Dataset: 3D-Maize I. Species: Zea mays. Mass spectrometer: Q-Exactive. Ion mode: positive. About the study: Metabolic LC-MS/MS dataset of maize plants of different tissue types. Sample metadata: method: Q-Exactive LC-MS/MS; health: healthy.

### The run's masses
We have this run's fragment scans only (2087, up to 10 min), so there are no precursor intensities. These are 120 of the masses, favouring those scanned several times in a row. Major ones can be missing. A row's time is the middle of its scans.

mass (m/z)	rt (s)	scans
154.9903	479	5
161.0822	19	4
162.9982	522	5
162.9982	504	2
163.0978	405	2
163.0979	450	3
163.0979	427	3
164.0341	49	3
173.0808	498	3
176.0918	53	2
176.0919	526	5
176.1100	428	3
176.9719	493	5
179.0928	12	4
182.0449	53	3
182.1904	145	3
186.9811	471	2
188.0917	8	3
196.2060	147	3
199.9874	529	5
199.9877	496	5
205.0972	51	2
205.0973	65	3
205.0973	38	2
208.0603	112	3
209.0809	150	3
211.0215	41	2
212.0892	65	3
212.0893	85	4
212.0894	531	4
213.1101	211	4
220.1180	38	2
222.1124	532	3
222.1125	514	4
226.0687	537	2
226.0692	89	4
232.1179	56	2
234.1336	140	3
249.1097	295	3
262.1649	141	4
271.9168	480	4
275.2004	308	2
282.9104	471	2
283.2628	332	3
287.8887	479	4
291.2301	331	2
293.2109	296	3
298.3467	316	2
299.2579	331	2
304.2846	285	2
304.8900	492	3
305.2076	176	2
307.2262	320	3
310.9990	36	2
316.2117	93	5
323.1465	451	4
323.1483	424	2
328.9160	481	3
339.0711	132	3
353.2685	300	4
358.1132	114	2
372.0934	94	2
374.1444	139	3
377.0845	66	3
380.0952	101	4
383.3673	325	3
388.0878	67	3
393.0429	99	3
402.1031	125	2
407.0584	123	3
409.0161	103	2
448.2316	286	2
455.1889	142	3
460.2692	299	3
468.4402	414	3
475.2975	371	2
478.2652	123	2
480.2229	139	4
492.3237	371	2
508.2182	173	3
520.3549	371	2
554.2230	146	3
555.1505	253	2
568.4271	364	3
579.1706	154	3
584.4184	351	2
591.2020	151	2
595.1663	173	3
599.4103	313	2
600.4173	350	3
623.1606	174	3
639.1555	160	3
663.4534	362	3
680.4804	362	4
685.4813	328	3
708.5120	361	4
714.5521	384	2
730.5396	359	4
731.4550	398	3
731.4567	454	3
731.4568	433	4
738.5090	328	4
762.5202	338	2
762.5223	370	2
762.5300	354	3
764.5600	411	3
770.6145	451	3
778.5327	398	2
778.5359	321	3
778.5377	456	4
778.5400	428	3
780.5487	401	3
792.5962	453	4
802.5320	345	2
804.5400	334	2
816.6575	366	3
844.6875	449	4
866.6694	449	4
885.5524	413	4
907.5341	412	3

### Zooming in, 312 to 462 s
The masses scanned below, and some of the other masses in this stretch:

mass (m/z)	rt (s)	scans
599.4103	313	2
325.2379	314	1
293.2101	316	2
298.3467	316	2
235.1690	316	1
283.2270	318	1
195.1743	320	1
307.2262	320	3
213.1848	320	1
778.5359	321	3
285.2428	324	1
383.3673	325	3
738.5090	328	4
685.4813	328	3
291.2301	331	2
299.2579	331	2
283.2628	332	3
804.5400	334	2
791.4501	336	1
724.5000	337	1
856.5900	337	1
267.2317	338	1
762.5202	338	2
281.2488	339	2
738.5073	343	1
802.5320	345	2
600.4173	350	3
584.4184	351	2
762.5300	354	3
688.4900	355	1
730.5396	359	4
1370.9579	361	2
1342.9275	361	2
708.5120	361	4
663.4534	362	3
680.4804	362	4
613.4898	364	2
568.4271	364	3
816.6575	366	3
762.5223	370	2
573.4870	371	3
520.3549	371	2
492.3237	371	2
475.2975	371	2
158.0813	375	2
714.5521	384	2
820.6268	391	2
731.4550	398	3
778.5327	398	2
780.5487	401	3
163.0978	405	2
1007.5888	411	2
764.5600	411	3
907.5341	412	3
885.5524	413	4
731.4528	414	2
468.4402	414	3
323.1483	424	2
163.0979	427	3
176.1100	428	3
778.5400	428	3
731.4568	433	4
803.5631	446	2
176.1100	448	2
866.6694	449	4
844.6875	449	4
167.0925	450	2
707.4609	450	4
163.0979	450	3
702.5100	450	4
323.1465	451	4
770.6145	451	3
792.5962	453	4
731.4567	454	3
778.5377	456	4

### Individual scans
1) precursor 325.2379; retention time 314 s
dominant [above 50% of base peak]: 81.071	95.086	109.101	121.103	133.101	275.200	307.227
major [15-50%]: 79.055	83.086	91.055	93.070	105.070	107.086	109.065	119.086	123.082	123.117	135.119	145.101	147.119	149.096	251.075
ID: Level 3: related to the [M+H-H2O]+ ion of 5-hydroxyculmorin, CC1(C)C(O)CCC2(C)C3C(O)CC2(C)C(O)C31, with +C4H8O2 (+88.0524 Da). 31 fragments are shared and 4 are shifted. Ion formula C19H33O4+. The formula is firmer than the structure.
Assigned peaks:
  m/z 307.227 C19H31O3+ loss of H2O
  m/z 149.096 C10H13O+ loss of C9H20O3
  m/z 145.101 C11H13+
  m/z 133.101 C10H13+ loss of C9H20O4
  m/z 123.117 C9H15+
  m/z 119.086 C9H11+
  m/z 109.101 C8H13+
  m/z 109.065 C7H9O+
  m/z 107.086 C8H11+
  m/z 105.070 C8H9+
  m/z 95.086 C7H11+
  m/z 93.070 C7H9+
  m/z 91.055 C7H7+
  m/z 83.086 C6H11+
  m/z 81.071 C6H9+
  m/z 79.055 C6H7+

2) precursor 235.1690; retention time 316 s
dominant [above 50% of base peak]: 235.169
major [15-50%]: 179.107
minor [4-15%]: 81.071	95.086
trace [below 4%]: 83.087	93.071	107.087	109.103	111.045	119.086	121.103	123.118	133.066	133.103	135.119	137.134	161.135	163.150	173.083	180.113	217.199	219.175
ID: The ion is C15H23O2+. Class: Prenol lipids.
Assigned peaks:
  m/z 235.169 precursor
  m/z 179.107 C11H15O2+ loss of C4H8
  m/z 133.066 C9H9O+ loss of C6H14O
  m/z 119.086 C9H11+ loss of C6H12O2
  m/z 111.045 C6H7O2+ loss of C9H16
  m/z 95.086 C7H11+ loss of C8H12O2
  m/z 83.087 C6H11+ loss of C9H12O2

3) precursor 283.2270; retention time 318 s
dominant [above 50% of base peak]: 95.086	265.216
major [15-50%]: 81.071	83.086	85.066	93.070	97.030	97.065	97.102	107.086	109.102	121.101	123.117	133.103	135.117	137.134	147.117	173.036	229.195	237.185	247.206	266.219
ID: The ion is C17H31O3+.
Assigned peaks:
  m/z 265.216 C17H29O2+ loss of H2O
  m/z 247.206 C17H27O+ loss of 2 H2O
  m/z 237.185 C15H25O2+ loss of C2H6O
  m/z 229.195 C17H25+ loss of 3 H2O
  m/z 147.117 C11H15+
  m/z 135.117 C10H15+ loss of C7H16O3
  m/z 123.117 C9H15+ loss of C8H16O3
  m/z 121.101 C9H13+ loss of C8H18O3
  m/z 109.102 C8H13+ loss of C9H18O3
  m/z 107.086 C8H11+ loss of C9H20O3
  m/z 97.102 C7H13+ loss of C10H18O3
  m/z 97.065 C6H9O+ loss of C11H22O2
  m/z 95.086 C7H11+ loss of C10H20O3
  m/z 93.070 C7H9+ loss of C10H22O3
  m/z 83.086 C6H11+

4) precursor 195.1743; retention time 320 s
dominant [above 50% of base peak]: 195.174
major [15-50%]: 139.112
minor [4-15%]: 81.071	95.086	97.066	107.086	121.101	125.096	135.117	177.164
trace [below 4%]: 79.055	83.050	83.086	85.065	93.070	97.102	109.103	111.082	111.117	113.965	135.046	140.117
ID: The ion is C13H23O+.
Assigned peaks:
  m/z 195.174 precursor
  m/z 177.164 C13H21+ loss of H2O
  m/z 139.112 C9H15O+ loss of C4H8
  m/z 135.117 C10H15+ loss of C3H8O
  m/z 125.096 C8H13O+ loss of C5H10
  m/z 121.101 C9H13+ loss of C4H10O
  m/z 111.117 C8H15+ loss of C5H8O
  m/z 107.086 C8H11+ loss of C5H12O
  m/z 97.102 C7H13+ loss of C6H10O
  m/z 95.086 C7H11+ loss of C6H12O
  m/z 93.070 C7H9+ loss of C6H14O
  m/z 85.065 C5H9O+ loss of C8H14
  m/z 83.086 C6H11+ loss of C7H12O
  m/z 83.050 C5H7O+ loss of C8H16
  m/z 79.055 C6H7+ loss of C7H16O

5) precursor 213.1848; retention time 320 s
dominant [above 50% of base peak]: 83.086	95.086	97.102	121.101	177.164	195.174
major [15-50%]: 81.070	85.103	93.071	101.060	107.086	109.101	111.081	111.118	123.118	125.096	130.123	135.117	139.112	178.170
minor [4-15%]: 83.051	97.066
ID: [M+H]+ of C13H24O2; a weak lead is delta-Tridecalactone, CCCCCCCCC1CCCC(=O)O1 or something close to it. Class: Lactones.
Assigned peaks:
  m/z 195.174 C13H23O+ loss of H2O
  m/z 177.164 C13H21+ loss of 2 H2O
  m/z 139.112 C9H15O+ loss of C4H10O
  m/z 135.117 C10H15+
  m/z 125.096 C8H13O+ loss of C5H12O
  m/z 111.081 C7H11O+ loss of C6H14O
  m/z 109.101 C8H13+ loss of C5H12O2
  m/z 107.086 C8H11+
  m/z 101.060 C5H9O2+ loss of C8H16
  m/z 97.102 C7H13+ loss of C6H12O2
  m/z 95.086 C7H11+ loss of C6H14O2
  m/z 83.086 C6H11+ loss of C7H14O2
  m/z 81.070 C6H9+ loss of C7H16O2

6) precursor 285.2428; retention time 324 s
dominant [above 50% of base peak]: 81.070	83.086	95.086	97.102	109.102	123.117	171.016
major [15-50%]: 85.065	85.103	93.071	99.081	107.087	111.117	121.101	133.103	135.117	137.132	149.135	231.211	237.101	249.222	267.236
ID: The ion is C17H33O3+.
Assigned peaks:
  m/z 249.222 C17H29O+ loss of 2 H2O
  m/z 231.211 C17H27+ loss of 3 H2O
  m/z 137.132 C10H17+ loss of C7H16O3
  m/z 135.117 C10H15+
  m/z 123.117 C9H15+ loss of C8H18O3
  m/z 121.101 C9H13+
  m/z 111.117 C8H15+ loss of C9H18O3
  m/z 109.102 C8H13+ loss of C9H20O3
  m/z 99.081 C6H11O+ loss of C11H22O2
  m/z 97.102 C7H13+ loss of C10H20O3
  m/z 95.086 C7H11+ loss of C10H22O3
  m/z 85.065 C5H9O+
  m/z 83.086 C6H11+
  m/z 81.070 C6H9+

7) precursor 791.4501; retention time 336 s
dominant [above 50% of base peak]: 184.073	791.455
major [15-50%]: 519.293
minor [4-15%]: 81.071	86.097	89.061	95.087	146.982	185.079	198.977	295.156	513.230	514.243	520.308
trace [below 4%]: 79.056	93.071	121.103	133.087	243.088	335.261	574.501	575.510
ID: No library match. No formula scored well. By mass alone: 133.087 C6H13O3+, 86.097 C5H12N+.

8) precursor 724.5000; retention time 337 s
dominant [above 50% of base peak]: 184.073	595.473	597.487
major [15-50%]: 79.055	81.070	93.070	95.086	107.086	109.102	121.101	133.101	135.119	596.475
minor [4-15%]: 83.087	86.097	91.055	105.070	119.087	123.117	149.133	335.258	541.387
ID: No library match. No formula scored well. By mass alone: 149.133 C11H17+, 133.101 C10H13+, 123.117 C9H15+, 121.101 C9H13+, 109.102 C8H13+, 107.086 C8H11+, 105.070 C8H9+, 95.086 C7H11+, 93.070 C7H9+, 91.055 C7H7+, 86.097 C5H12N+, 81.070 C6H9+, 79.055 C6H7+.

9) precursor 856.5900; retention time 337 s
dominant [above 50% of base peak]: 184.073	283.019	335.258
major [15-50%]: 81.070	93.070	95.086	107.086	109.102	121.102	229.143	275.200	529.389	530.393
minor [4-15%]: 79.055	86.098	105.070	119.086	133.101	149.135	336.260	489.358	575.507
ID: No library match. No formula scored well. By mass alone: 133.101 C10H13+, 121.102 C9H13+, 119.086 C9H11+, 109.102 C8H13+, 107.086 C8H11+, 105.070 C8H9+, 95.086 C7H11+, 93.070 C7H9+, 81.070 C6H9+, 79.055 C6H7+.

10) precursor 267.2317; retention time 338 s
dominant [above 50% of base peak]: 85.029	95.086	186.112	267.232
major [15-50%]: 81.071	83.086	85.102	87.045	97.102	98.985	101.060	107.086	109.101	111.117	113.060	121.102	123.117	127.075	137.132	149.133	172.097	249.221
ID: The ion is C17H31O2+.
Assigned peaks:
  m/z 267.232 precursor
  m/z 249.221 C17H29O+ loss of H2O
  m/z 149.133 C11H17+ loss of C6H14O2
  m/z 137.132 C10H17+ loss of C7H14O2
  m/z 127.075 C7H11O2+ loss of C10H20
  m/z 123.117 C9H15+ loss of C8H16O2
  m/z 121.102 C9H13+ loss of C8H18O2
  m/z 113.060 C6H9O2+ loss of C11H22
  m/z 111.117 C8H15+ loss of C9H16O2
  m/z 109.101 C8H13+ loss of C9H18O2
  m/z 107.086 C8H11+ loss of C9H20O2
  m/z 101.060 C5H9O2+ loss of C12H22
  m/z 97.102 C7H13+ loss of C10H18O2
  m/z 95.086 C7H11+ loss of C10H20O2
  m/z 87.045 C4H7O2+ loss of C13H24
  m/z 85.102 C6H13+ loss of C11H18O2
  m/z 85.029 C4H5O2+ loss of C13H26
  m/z 83.086 C6H11+ loss of C11H20O2
  m/z 81.071 C6H9+ loss of C11H22O2

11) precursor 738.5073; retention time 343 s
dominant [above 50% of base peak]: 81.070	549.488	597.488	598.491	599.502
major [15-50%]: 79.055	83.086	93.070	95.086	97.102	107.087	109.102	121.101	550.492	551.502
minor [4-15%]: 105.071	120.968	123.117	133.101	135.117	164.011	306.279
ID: Level 3: PE 36:5 | C41H72NO8P | [M+H]+.
Assigned peaks:
  m/z 551.502 C35H67O4+ loss of C6H6NO4P
  m/z 549.488 C35H65O4+ loss of C6H8NO4P
  m/z 306.279 C20H36NO+
  m/z 164.011 C4H7NO4P+
  m/z 135.117 C10H15+
  m/z 133.101 C10H13+
  m/z 123.117 C9H15+
  m/z 121.101 C9H13+
  m/z 120.968 C2H2O4P+
  m/z 109.102 C8H13+
  m/z 97.102 C7H13+
  m/z 95.086 C7H11+
  m/z 93.070 C7H9+
  m/z 83.086 C6H11+
  m/z 81.070 C6H9+
  m/z 79.055 C6H7+

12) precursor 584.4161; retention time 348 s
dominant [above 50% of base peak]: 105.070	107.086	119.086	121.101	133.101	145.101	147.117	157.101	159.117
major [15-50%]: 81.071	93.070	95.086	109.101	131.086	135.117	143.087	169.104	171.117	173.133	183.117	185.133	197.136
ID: C32H58NO8+ fits the precursor's mass; [M+NH4]+ of C32H54O8. Structure not assigned.
Assigned peaks:
  m/z 185.133 C14H17+
  m/z 183.117 C14H15+
  m/z 173.133 C13H17+
  m/z 171.117 C13H15+
  m/z 159.117 C12H15+
  m/z 157.101 C12H13+
  m/z 147.117 C11H15+
  m/z 145.101 C11H13+
  m/z 135.117 C10H15+
  m/z 133.101 C10H13+
  m/z 131.086 C10H11+
  m/z 121.101 C9H13+
  m/z 119.086 C9H11+
  m/z 109.101 C8H13+
  m/z 107.086 C8H11+
  m/z 105.070 C8H9+
  m/z 95.086 C7H11+
  m/z 93.070 C7H9+
  m/z 81.071 C6H9+

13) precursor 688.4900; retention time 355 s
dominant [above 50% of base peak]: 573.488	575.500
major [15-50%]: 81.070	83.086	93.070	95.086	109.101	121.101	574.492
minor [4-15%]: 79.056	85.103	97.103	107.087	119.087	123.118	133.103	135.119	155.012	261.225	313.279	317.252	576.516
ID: The ion is C37H71NO8P+. Class: Glycerophospholipids.
Assigned peaks:
  m/z 121.101 C9H13+
  m/z 109.101 C8H13+
  m/z 95.086 C7H11+
  m/z 93.070 C7H9+
  m/z 83.086 C6H11+
  m/z 81.070 C6H9+

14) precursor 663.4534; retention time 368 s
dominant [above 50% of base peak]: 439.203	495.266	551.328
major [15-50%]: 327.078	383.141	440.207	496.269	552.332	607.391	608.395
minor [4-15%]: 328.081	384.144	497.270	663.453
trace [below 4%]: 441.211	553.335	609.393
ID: [M+H]+, C42H63O4P, CC(C)(C)c1ccc(OP(=O)(Oc2ccc(C(C)(C)C)cc2C(C)(C)C)Oc2ccc(C(C)(C)C)cc2C(C)(C)C)c(C(C)(C)C)c1, Tris(2,4-di-tert-butylphenyl)phosphate [level 2]. Class: Organic acids and derivatives > Organic phosphoric acids and derivatives.
Assigned peaks:
  m/z 663.453 precursor
  m/z 607.391 C38H56O4P+ loss of C4H8
  m/z 551.328 C34H48O4P+ loss of C8H16
  m/z 495.266 C30H40O4P+ loss of C12H24
  m/z 439.203 C26H32O4P+
  m/z 383.141 C22H24O4P+
  m/z 327.078 C18H16O4P+

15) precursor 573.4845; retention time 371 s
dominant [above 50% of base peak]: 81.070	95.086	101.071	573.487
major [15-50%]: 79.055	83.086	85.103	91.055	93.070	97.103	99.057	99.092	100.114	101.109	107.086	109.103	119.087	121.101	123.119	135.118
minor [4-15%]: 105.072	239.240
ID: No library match. Candidate ion formulas, none certain: C32H65N2O6+, score 0.21. By mass alone: 121.101 C9H13+, 107.086 C8H11+, 101.071 C4H9N2O+, 99.092 C5H11N2+, 95.086 C7H11+, 93.070 C7H9+, 91.055 C7H7+, 83.086 C6H11+, 81.070 C6H9+, 79.055 C6H7+.

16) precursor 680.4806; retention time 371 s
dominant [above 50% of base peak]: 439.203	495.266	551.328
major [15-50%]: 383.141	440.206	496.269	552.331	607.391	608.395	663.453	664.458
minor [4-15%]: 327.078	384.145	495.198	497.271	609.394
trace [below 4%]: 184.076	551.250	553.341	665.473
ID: Comes out with scan 14, and together they fit one molecule, C42H63O4P, as [M+H]+ there and [M+NH4]+ here. [M+NH4]+ of C42H63O4P, probably Tris(2,4-di-tert-butylphenyl)phosphate, CC(C)(C)c1ccc(OP(=O)(Oc2ccc(C(C)(C)C)cc2C(C)(C)C)Oc2ccc(C(C)(C)C)cc2C(C)(C)C)c(C(C)(C)C)c1. Class: Organic phosphoric acids and derivatives.
Chance of each structure for C42H63O4P [M+NH4]+:
  79% Tris(2,4-di-tert-butylphenyl)phosphate, CC(C)(C)c1ccc(OP(=O)(Oc2ccc(C(C)(C)C)cc2C(C)(C)C)Oc2ccc(C(C)(C)C)cc2C(C)(C)C)c(C(C)(C)C)c1
  21% something else
Assigned peaks:
  m/z 663.453 C42H64O4P+ loss of NH3
  m/z 607.391 C38H56O4P+ loss of C4H11N
  m/z 551.328 C34H48O4P+ loss of C8H19N
  m/z 495.266 C30H40O4P+ loss of C12H27N
  m/z 439.203 C26H32O4P+
  m/z 383.141 C22H24O4P+
  m/z 327.078 C18H16O4P+

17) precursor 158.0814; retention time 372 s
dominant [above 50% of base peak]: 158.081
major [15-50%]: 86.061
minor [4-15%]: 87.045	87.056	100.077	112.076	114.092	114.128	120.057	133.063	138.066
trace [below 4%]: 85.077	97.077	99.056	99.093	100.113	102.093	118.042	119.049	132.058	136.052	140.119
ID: Best ion formula, uncertain: C7H12NO3+.
Assigned peaks:
  m/z 158.081 precursor
  m/z 114.092 C6H12NO+ loss of CO2
  m/z 112.076 C6H10NO+ loss of CH2O2
  m/z 87.045 C4H7O2+ loss of C3H5NO
  m/z 86.061 C4H8NO+ loss of C3H4O2

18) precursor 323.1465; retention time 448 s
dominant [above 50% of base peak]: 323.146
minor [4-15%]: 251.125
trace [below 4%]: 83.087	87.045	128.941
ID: Best ion formula, uncertain: C15H24NaO6+.
Chance of each structure for C15H24O6 [M+Na]+:
  10% 2-[2-(2-prop-2-enoyloxypropoxy)propoxy]propyl prop-2-enoate, C=CC(=O)OCC(C)OCC(C)OCC(C)OC(=O)C=C
  90% something else
Assigned peaks:
  m/z 323.146 precursor
  m/z 251.125 C12H20NaO4+ loss of C3H4O2
  m/z 87.045 C4H7O2+

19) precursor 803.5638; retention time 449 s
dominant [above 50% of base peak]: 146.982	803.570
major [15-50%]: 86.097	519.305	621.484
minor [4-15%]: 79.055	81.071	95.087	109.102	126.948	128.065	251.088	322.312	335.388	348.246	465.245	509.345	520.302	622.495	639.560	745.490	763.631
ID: Likely the lipid SM 39:5;O3 (C44H81N2O7P, [M+Na]+).
Assigned peaks:
  m/z 803.570 precursor
  m/z 745.490 C40H71N2NaO7P+ loss of C4H10
  m/z 146.982 C2H5NaO4P+
  m/z 109.102 C8H13+
  m/z 86.097 C5H12N+
  m/z 79.055 C6H7+

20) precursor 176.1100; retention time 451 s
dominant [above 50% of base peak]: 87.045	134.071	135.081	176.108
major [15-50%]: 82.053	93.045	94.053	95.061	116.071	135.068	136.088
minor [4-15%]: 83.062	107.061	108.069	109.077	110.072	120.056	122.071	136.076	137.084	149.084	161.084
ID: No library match. No formula scored well.

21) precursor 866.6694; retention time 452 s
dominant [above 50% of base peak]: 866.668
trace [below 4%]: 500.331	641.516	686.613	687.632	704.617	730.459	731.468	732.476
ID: Best ion formula, uncertain: C48H93NNaO10+.

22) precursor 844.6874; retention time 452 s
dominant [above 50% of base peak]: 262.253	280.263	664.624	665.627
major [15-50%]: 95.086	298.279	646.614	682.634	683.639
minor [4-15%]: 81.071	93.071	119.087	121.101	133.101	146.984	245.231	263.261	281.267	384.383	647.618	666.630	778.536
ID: A weak lead: HexCer 42:1;O4, C48H93NO10, [M+H]+.
Assigned peaks:
  m/z 682.634 C42H84NO5+ loss of C6H10O5
  m/z 665.627 C46H81O2+
  m/z 664.624 C42H82NO4+ loss of C6H12O6
  m/z 646.614 C42H80NO3+ loss of C6H14O7
  m/z 384.383 C24H50NO2+
  m/z 280.263 C18H34NO+
  m/z 262.253 C18H32N+
  m/z 133.101 C10H13+
  m/z 121.101 C9H13+
  m/z 95.086 C7H11+
  m/z 81.071 C6H9+

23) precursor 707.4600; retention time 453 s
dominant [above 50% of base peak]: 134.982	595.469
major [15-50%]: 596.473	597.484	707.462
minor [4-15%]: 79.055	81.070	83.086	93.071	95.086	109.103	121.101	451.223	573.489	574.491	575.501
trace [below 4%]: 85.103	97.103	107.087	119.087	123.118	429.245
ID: Best ion formula, uncertain: C38H69NaO8P+. This spectrum alone may not be enough to confirm it.
Chance of each structure for C38H69O8P [M+Na]+:
  26% CCC=CCC=CCC=CCCCCCCCC(=O)OC(COC(=O)CCCCCCCCCCCCCC)COP(=O)(O)OCC
  74% something else
Assigned peaks:
  m/z 707.462 precursor
  m/z 575.501 C35H68NaO4+ loss of C3HO4P
  m/z 451.223 C22H37NaO6P+
  m/z 134.982 CH5NaO4P+
  m/z 121.101 C9H13+
  m/z 95.086 C7H11+
  m/z 83.086 C6H11+
  m/z 81.070 C6H9+
  m/z 79.055 C6H7+

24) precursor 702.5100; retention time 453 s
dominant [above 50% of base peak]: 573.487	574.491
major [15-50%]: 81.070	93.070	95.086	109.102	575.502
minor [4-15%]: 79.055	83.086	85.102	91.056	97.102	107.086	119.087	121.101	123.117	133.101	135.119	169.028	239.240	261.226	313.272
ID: Best ion formula, uncertain: C38H73NO8P+.
Chance of each structure for C38H69O8P [M+NH4]+:
  13% CCC=CCC=CCC=CCCCCCCCC(=O)OC(COC(=O)CCCCCCCCCCCCCCC)COP(=O)(O)OC
  87% something else
Assigned peaks:
  m/z 573.487 C37H65O4+
  m/z 133.101 C10H13+
  m/z 123.117 C9H15+
  m/z 121.101 C9H13+
  m/z 109.102 C8H13+
  m/z 107.086 C8H11+
  m/z 97.102 C7H13+
  m/z 95.086 C7H11+
  m/z 93.070 C7H9+
  m/z 85.102 C6H13+
  m/z 83.086 C6H11+
  m/z 81.070 C6H9+
  m/z 79.055 C6H7+

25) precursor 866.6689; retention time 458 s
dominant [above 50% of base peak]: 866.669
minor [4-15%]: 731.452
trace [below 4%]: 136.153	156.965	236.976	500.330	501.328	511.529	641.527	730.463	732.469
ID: Comes out with scan 22, and together they fit one molecule, C48H93NO10, as [M+H]+ there and [M+Na]+ here. The ion is then C48H93NNaO10+.

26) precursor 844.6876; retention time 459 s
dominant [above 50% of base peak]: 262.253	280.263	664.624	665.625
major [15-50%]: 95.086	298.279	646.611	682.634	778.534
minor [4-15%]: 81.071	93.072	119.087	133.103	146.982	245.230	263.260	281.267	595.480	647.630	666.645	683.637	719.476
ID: A weak lead: HexCer 42:1;O4, C48H93NO10, [M+H]+.
Assigned peaks:
  m/z 682.634 C42H84NO5+ loss of C6H10O5
  m/z 665.625 C46H81O2+
  m/z 664.624 C42H82NO4+ loss of C6H12O6
  m/z 595.480 C32H67O9+
  m/z 280.263 C18H34NO+
  m/z 262.253 C18H32N+
  m/z 95.086 C7H11+

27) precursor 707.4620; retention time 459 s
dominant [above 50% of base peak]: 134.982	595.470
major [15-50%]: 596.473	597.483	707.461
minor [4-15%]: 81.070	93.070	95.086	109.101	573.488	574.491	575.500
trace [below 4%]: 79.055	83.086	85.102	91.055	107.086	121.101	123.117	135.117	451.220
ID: C38H69NaO8P+; most likely C38H69O8P as [M+Na]+. No structure assigned. Class: Glycerophospholipids. A better scan would help confirm this.
Chance of each structure for C38H69O8P [M+Na]+:
  16% CCC=CCC=CCC=CCCCCCCCC(=O)OC(COC(=O)CCCCCCCCCCCCCCC)COP(=O)(O)OC
  9% CCC=CCC=CCC=CCCCCCCCCCC(=O)OC(COC(=O)CCCCCCCCCCCCC)COP(=O)(O)OC
  4% CCCCC=CCC=CCCCCCCCC(=O)OC(COC(=O)CCCCCCCC=CCCCCCCC)COP(=O)(O)OC
  71% something else
Assigned peaks:
  m/z 707.461 precursor
  m/z 575.500 C35H68NaO4+ loss of C3HO4P
  m/z 134.982 CH5NaO4P+
  m/z 109.101 C8H13+
  m/z 95.086 C7H11+
  m/z 93.070 C7H9+
  m/z 81.070 C6H9+

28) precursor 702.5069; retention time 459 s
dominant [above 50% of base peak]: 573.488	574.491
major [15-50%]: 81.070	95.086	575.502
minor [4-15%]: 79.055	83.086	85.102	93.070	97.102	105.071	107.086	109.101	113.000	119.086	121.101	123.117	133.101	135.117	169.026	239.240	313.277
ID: Best ion formula, uncertain: C38H73NO8P+.
Chance of each structure for C38H69O8P [M+NH4]+:
  13% CCC=CCC=CCC=CCCCCCCCC(=O)OC(COC(=O)CCCCCCCCCCCCCCC)COP(=O)(O)OC
  87% something else
Assigned peaks:
  m/z 573.488 C37H65O4+
  m/z 169.026 C4H10O5P+
  m/z 135.117 C10H15+
  m/z 133.101 C10H13+
  m/z 123.117 C9H15+
  m/z 121.101 C9H13+
  m/z 119.086 C9H11+
  m/z 113.000 CH6O4P+
  m/z 109.101 C8H13+
  m/z 107.086 C8H11+
  m/z 97.102 C7H13+
  m/z 95.086 C7H11+
  m/z 93.070 C7H9+
  m/z 85.102 C6H13+
  m/z 83.086 C6H11+
  m/z 81.070 C6H9+
  m/z 79.055 C6H7+

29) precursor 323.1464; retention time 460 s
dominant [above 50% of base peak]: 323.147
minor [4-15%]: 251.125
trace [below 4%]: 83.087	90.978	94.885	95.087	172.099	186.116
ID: C15H24NaO6+; most likely C15H24O6 as [M+Na]+. No structure assigned.
Chance of each structure for C15H24O6 [M+Na]+:
  17% 2-[2-(2-prop-2-enoyloxypropoxy)propoxy]propyl prop-2-enoate, C=CC(=O)OCC(C)OCC(C)OCC(C)OC(=O)C=C
  5% 3-[3-(3-prop-2-enoyloxypropoxy)propoxy]propyl prop-2-enoate, C=CC(=O)OCCCOCCCOCCCOC(=O)C=C
  5% C=CC(=O)OCCOC(=O)CCCCCCCCC(=O)O (in silico)
  4% 8-oxo-8-(4-prop-2-enoyloxybutoxy)octanoic acid, C=CC(=O)OCCCCOC(=O)CCCCCCC(=O)O
  4% C=CC(=O)OC(C)COCC(C)OCC(C)OC(=O)C=C
  65% something else
Assigned peaks:
  m/z 323.147 precursor
  m/z 251.125 C12H20NaO4+ loss of C3H4O2

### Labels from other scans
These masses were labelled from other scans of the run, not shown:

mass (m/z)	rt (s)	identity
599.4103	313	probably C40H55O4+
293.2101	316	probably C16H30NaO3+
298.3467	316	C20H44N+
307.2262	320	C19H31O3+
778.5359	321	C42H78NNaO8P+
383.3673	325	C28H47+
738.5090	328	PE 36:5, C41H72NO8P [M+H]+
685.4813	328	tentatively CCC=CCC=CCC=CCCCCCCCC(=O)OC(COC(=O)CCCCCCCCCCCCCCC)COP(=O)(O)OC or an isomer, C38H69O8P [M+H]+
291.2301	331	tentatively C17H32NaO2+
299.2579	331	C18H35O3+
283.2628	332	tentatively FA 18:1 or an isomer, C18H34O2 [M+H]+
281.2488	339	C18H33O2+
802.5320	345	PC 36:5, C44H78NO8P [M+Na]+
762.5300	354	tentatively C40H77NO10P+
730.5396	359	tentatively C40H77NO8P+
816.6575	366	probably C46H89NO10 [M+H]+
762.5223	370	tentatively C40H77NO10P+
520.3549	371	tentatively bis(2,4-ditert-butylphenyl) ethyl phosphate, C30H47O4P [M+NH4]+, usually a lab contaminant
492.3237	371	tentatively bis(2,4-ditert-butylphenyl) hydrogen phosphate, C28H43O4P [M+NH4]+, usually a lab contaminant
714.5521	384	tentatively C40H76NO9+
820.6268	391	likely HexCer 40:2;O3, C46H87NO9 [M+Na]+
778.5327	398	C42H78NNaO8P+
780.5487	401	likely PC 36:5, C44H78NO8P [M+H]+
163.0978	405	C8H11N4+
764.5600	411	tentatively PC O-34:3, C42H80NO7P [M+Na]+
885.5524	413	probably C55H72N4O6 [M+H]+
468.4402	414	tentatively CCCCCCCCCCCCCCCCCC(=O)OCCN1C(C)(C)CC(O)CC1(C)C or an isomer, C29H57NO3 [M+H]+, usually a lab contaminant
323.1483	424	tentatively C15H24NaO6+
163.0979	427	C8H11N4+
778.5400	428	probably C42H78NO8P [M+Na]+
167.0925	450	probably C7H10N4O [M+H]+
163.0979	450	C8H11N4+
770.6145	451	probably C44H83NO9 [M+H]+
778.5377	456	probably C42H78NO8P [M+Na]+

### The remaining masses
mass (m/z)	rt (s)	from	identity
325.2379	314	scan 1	C19H33O4+
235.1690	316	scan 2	C15H23O2+
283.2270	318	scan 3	C17H31O3+
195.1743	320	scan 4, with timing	probably [M+H-H2O]+ of the molecule that gives 213.1848 (tentatively delta-Tridecalactone or an isomer)
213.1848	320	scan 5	tentatively delta-Tridecalactone or an isomer, C13H24O2 [M+H]+
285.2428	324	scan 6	C17H33O3+
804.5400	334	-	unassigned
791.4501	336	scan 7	unassigned
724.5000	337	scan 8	unassigned
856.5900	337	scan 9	unassigned
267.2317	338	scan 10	C17H31O2+
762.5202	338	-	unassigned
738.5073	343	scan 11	PE 36:5, C41H72NO8P [M+H]+
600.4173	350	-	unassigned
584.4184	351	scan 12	probably C32H54O8 [M+NH4]+
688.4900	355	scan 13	C37H71NO8P+
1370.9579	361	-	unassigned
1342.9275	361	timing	probably [2M+NH4]+ of the molecule that gives 663.4534 (putatively Tris(2,4-di-tert-butylphenyl)phosphate), usually a lab contaminant
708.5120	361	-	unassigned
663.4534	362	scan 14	putatively Tris(2,4-di-tert-butylphenyl)phosphate, C42H63O4P [M+H]+, usually a lab contaminant
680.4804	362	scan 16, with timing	probably [M+NH4]+ of the molecule that gives 663.4534 (putatively Tris(2,4-di-tert-butylphenyl)phosphate), usually a lab contaminant
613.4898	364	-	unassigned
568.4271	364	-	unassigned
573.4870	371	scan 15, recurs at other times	unassigned (perhaps background, or a peak's tail)
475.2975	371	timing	probably [M+H]+ of the molecule that gives 492.3237 (C28H43O4P), usually a lab contaminant
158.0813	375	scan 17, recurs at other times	tentatively C7H12NO3+ (perhaps background, or a peak's tail)
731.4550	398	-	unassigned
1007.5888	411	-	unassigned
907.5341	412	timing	probably [M+Na]+ of the molecule that gives 885.5524 (C55H72N4O6)
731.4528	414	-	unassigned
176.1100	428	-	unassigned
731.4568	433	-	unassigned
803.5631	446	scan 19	likely SM 39:5;O3, C44H81N2O7P [M+Na]+
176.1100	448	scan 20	unassigned
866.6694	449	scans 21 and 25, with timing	probably [M+Na]+ of the molecule that gives 844.6875 (tentatively HexCer 42:1;O4)
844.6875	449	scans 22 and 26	tentatively HexCer 42:1;O4, C48H93NO10 [M+H]+
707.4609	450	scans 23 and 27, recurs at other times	probably C38H69O8P [M+Na]+ (perhaps background, or a peak's tail)
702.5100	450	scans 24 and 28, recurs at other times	tentatively C38H73NO8P+ (perhaps background, or a peak's tail)
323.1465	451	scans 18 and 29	probably C15H24O6 [M+Na]+
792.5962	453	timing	probably [M+Na]+ of the molecule that gives 770.6145 (C44H83NO9)
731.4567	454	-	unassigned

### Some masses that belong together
- At 320 s, 2 masses probably come from one molecule, tentatively delta-Tridecalactone or an isomer (C13H24O2): 213.1848 [M+H]+ and 195.1743 [M+H-H2O]+.
- At 362 s, 3 masses probably come from one molecule, putatively Tris(2,4-di-tert-butylphenyl)phosphate (C42H63O4P), usually a lab contaminant: 663.4534 [M+H]+, 680.4804 [M+NH4]+ and 1342.9275 [2M+NH4]+.
- At 371 s, 2 masses probably come from one molecule, tentatively bis(2,4-ditert-butylphenyl) hydrogen phosphate (C28H43O4P), usually a lab contaminant: 492.3237 [M+NH4]+ and 475.2975 [M+H]+.
- At 413 s, 2 masses probably come from one molecule, C55H72N4O6: 885.5524 [M+H]+ and 907.5341 [M+Na]+.
- At 449 s, 2 masses probably come from one molecule, tentatively HexCer 42:1;O4 (C48H93NO10): 844.6875 [M+H]+ and 866.6694 [M+Na]+.
- At 451 s, 2 masses probably come from one molecule, C44H83NO9: 770.6145 [M+H]+ and 792.5962 [M+Na]+.